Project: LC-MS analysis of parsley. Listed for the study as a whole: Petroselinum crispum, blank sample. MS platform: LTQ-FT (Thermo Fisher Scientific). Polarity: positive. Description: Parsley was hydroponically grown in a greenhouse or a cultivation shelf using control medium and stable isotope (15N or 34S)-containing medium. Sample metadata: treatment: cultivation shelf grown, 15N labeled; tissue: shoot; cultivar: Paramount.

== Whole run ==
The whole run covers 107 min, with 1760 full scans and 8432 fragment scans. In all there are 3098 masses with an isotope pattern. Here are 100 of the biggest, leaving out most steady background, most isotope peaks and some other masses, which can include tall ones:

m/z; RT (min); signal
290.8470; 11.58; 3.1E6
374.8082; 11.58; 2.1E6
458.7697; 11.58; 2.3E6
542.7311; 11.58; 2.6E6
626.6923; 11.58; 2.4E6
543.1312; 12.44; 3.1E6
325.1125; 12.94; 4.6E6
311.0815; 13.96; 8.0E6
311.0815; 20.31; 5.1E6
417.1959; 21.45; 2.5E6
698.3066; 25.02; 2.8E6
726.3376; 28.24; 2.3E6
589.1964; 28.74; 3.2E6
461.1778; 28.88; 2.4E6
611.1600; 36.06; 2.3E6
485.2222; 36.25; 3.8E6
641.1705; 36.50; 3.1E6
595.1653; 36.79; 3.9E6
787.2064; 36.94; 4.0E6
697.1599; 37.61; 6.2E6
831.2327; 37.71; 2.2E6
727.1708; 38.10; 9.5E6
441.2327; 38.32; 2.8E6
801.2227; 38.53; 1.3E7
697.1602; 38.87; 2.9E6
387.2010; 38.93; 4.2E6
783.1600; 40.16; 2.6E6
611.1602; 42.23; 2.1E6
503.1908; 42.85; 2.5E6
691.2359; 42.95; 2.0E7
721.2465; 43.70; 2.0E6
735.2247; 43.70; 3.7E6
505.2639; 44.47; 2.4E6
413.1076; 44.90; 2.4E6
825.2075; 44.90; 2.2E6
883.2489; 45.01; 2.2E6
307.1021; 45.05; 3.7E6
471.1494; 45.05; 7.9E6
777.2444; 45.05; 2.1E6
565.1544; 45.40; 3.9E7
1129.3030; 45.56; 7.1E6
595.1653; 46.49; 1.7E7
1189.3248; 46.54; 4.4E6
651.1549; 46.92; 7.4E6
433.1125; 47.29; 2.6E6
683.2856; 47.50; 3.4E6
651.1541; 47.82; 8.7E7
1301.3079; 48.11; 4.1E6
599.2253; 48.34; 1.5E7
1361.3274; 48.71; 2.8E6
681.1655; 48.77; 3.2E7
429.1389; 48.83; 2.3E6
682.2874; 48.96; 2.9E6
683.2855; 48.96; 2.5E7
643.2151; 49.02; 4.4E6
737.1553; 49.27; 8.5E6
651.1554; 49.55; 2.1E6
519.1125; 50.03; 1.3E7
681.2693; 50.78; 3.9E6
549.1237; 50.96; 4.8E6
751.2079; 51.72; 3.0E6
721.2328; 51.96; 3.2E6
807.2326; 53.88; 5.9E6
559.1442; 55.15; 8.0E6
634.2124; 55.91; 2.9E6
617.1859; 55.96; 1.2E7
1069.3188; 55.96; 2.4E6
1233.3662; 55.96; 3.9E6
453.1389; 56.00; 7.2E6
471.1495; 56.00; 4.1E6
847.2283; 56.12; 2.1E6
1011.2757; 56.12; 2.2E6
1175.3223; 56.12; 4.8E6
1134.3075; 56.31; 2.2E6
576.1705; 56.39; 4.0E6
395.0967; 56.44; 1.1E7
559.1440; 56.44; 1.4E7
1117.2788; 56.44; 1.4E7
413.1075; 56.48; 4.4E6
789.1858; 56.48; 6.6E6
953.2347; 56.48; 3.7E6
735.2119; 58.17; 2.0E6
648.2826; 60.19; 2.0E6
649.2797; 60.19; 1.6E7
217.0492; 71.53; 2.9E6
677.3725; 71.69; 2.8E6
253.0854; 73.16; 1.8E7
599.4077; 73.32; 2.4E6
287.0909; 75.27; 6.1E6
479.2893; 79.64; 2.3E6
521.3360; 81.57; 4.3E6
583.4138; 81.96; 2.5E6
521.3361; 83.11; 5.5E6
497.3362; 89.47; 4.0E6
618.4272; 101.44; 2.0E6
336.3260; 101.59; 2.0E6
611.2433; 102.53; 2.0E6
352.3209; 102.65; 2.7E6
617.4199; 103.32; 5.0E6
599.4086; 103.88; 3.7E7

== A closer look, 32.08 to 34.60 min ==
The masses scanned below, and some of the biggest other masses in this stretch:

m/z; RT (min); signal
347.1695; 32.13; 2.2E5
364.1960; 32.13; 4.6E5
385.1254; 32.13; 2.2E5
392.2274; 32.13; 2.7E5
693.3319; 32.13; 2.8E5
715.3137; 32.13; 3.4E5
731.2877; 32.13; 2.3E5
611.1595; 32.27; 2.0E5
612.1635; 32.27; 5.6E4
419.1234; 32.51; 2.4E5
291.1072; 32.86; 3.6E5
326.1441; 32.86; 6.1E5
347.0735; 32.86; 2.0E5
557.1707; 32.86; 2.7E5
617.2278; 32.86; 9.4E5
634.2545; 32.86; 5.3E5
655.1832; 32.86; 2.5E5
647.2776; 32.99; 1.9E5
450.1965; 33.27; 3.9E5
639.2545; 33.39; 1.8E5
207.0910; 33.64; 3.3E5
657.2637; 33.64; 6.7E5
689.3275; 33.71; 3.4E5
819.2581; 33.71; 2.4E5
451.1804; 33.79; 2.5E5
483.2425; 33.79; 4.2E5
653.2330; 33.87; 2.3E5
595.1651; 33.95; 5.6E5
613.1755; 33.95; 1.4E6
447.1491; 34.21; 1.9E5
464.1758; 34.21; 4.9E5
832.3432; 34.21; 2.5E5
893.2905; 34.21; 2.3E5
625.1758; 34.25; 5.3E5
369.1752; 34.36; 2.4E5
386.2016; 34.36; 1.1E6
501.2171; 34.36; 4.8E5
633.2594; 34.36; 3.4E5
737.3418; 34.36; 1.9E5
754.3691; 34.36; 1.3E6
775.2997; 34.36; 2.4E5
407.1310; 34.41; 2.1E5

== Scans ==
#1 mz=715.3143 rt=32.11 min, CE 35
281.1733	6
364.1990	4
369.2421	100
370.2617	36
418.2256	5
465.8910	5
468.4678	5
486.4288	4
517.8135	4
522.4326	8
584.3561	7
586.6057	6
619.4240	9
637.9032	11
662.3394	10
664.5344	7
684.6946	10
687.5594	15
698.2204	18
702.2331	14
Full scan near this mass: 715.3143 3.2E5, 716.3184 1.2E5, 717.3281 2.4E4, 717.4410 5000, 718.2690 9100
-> Ion formula probably C32H52NaO16+.
Peak formulas, by exact mass: 281.1733 C14H26NaO4+; 369.2421 C24H33O3+

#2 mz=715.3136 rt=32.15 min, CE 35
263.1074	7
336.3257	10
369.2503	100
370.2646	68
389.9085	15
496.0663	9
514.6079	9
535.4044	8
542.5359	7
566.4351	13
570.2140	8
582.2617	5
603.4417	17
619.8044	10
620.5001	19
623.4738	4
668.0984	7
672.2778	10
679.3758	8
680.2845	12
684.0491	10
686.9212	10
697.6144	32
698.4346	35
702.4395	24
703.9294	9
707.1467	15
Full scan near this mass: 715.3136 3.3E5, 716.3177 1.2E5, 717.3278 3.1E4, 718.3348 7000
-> Ion formula probably C32H52NaO16+. Much of the strong signal is not assigned to this ion.

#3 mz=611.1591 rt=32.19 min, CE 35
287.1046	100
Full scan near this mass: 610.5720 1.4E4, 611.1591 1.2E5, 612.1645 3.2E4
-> The ion is C27H31O16+. This scan alone may not settle the call.

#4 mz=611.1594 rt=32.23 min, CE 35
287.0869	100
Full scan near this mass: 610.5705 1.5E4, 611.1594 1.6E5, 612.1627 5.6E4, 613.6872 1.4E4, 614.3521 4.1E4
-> The ion is C27H31O16+. This scan alone may not settle the call.
Possible structures for C27H30O16 [M+H]+ (probability): Cyanidin-3-O-sophoroside, [O-]c1cc(-c2[o+]c3cc(O)cc(O)c3cc2OC2OC(CO)C(O)C(O)C2OC2OC(CO)C(O)C(O)C2O)ccc1O: 0.06; Luteolin-7,3'-di-O-glucoside, O=c1cc(-c2ccc(O)c(OC3OC(CO)C(O)C(O)C3O)c2)oc2cc(OC3OC(CO)C(O)C(O)C3O)cc(O)c12: 0.04; other: 0.90

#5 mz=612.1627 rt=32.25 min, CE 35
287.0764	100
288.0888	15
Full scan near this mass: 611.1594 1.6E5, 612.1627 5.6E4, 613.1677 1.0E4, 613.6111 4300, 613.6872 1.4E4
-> Ion formula probably C27H31O16+. The selected precursor is its M+1 isotope peak.

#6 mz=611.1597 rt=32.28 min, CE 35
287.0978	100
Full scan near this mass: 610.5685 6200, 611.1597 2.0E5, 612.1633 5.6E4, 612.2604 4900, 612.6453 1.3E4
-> Ion formula probably C27H31O16+. This scan alone may not settle the call.
Peak formulas, by exact mass: 287.0978 C9H19O10+

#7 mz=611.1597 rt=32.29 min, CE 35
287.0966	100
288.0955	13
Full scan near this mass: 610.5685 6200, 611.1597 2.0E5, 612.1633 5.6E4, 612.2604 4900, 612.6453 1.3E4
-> Ion formula probably C27H31O16+.
Peak formulas, by exact mass: 287.0966 C9H19O10+

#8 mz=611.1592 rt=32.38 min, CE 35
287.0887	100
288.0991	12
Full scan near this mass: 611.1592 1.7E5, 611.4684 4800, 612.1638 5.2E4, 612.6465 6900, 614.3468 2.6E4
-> The ion is C27H31O16+. This scan alone may not settle the call.

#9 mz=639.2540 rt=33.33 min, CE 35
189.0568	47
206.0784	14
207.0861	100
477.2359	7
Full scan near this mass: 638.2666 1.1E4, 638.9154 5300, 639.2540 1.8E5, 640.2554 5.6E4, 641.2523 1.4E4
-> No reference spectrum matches. Candidate ion formulas, none certain: C33H39N2O11+, score 0.10.

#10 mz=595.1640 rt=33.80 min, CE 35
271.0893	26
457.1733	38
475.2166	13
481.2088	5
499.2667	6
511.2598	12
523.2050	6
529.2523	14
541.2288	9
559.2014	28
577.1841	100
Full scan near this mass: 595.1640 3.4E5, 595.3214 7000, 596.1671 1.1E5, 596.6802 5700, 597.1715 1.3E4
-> Ion formula probably C27H31O15+. This scan alone may not settle the call. Much of the strong signal is not assigned to this ion.

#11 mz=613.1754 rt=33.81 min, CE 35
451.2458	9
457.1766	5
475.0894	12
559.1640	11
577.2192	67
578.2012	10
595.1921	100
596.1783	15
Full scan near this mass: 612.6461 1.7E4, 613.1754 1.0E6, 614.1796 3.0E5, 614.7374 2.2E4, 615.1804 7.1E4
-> Ion formula probably C27H33O16+. This ion alone may not settle the call. Much of the strong signal is not assigned to this ion.

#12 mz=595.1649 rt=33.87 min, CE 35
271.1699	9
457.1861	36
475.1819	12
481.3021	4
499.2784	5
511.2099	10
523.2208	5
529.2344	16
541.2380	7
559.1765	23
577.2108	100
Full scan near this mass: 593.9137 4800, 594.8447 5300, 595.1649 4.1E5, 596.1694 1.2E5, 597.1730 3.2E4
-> Ion formula probably C27H31O15+. This scan alone may not settle the call. Much of the strong signal is not assigned to this ion.

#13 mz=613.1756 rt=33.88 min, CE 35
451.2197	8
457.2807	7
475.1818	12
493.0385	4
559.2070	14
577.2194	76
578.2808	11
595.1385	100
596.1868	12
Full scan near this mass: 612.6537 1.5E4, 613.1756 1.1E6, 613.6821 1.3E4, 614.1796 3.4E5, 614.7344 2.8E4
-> Ion formula probably C27H33O16+. This ion alone may not settle the call. Much of the strong signal is not assigned to this ion.

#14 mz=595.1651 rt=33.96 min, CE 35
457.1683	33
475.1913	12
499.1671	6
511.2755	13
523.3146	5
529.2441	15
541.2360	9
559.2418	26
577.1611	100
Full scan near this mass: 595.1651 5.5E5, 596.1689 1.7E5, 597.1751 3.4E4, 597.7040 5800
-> Ion formula probably C27H31O15+. This scan alone may not settle the call.

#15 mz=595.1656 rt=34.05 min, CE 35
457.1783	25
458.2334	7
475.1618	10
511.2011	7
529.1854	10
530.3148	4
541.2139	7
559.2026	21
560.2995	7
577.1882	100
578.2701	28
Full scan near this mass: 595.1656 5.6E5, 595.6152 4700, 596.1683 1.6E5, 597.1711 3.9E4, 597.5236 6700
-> Ion formula probably C27H31O15+. This scan alone may not settle the call. Much of the strong signal is not assigned to this ion.

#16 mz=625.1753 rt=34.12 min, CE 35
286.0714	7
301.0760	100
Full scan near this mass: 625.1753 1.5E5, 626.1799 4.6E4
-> The ion is C28H33O16+.
Possible structures (probability): Peonidin-3,5-O-di-beta-glucoside, COc1cc(-c2[o+]c3cc(O)cc(OC4OC(CO)C(O)C(O)C4O)c3cc2OC2OC(CO)C(O)C(O)C2O)ccc1O as [M]+: 0.18; COc1cc(-c2[o+]c3cc(O)cc(O)c3cc2OC2OC(CO)C(O)C(O)C2OC2OC(CO)C(O)C(O)C2O)ccc1O as [M]+: 0.05; COc1cc(-c2[o+]c3cc(O)cc(O)c3cc2OC2OC(COC3OC(CO)C(O)C(O)C3O)C(O)C(O)C2O)ccc1O as [M]+: 0.04; COc1cc(-c2[o+]c3cc(O)cc(O)c3cc2OC2OC(CO)C(OC3OC(CO)C(O)C(O)C3O)C(O)C2O)ccc1O as [M]+: 0.04; COc1cc(O)c2c(=O)cc(-c3ccc(OC4OC(COC5OC(CO)C(O)C(O)C5O)C(O)C(O)C4O)c(O)c3)oc2c1 as [M+H]+: 0.03; other: 0.66
Peak formulas, by exact mass: 301.0760 C9H17O11+

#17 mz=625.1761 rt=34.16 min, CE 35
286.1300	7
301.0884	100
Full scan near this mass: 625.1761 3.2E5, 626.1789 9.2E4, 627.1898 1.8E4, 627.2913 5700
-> Ion formula probably C28H33O16+. This scan alone may not settle the call.

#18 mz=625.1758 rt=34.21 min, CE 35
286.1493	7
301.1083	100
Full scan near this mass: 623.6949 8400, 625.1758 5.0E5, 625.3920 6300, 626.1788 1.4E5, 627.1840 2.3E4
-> Ion formula probably C28H33O16+. This scan alone may not settle the call.
Peak formulas, by exact mass: 301.1083 C17H17O5+

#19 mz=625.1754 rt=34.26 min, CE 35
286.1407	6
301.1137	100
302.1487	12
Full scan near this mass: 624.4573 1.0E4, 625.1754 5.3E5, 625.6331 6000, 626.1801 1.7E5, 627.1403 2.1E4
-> Ion formula probably C28H33O16+.
Peak formulas, by exact mass: 301.1137 C10H21O10+

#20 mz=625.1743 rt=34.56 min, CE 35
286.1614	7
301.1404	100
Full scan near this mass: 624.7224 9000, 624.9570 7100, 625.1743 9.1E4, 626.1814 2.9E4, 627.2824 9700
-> Ion formula probably C28H33O16+. This scan alone may not settle the call.

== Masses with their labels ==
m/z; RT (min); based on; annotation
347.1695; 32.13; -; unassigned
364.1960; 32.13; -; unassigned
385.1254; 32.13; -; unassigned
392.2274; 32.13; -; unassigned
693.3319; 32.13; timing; probably [M+H]+ of the molecule that gives 715.3137 (tentatively C32H52O16)
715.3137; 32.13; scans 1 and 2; tentatively C32H52NaO16+, which with 693.3319 and 731.2877 fits [M+Na]+ of C32H52O16
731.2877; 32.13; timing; probably [M+K]+ of the molecule that gives 715.3137 (tentatively C32H52O16)
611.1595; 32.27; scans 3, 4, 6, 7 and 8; probably C27H31O16+
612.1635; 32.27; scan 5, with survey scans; probably an isotope peak of 611.1595
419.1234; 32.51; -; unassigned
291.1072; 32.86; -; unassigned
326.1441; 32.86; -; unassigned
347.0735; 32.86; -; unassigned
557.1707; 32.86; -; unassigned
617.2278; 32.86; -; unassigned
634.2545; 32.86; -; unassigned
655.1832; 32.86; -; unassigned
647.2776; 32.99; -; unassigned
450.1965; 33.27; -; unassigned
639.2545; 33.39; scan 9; unassigned
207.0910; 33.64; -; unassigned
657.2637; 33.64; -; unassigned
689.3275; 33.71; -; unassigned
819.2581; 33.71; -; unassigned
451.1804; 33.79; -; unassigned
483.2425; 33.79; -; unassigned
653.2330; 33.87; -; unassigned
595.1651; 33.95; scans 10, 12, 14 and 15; tentatively C27H31O15+ (the spectrum may be mixed)
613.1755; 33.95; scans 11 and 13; tentatively C27H33O16+ (the spectrum may be mixed)
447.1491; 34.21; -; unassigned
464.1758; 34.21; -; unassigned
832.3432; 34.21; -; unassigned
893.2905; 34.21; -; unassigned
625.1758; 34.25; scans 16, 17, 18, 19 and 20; C28H33O16+
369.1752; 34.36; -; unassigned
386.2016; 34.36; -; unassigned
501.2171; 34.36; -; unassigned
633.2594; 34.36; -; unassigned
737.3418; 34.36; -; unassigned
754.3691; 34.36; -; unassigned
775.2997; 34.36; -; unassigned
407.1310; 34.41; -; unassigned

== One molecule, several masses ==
- At 32.13 min, 3 masses probably come from one molecule, C32H52O16: 715.3137 [M+Na]+, 693.3319 [M+H]+ and 731.2877 [M+K]+.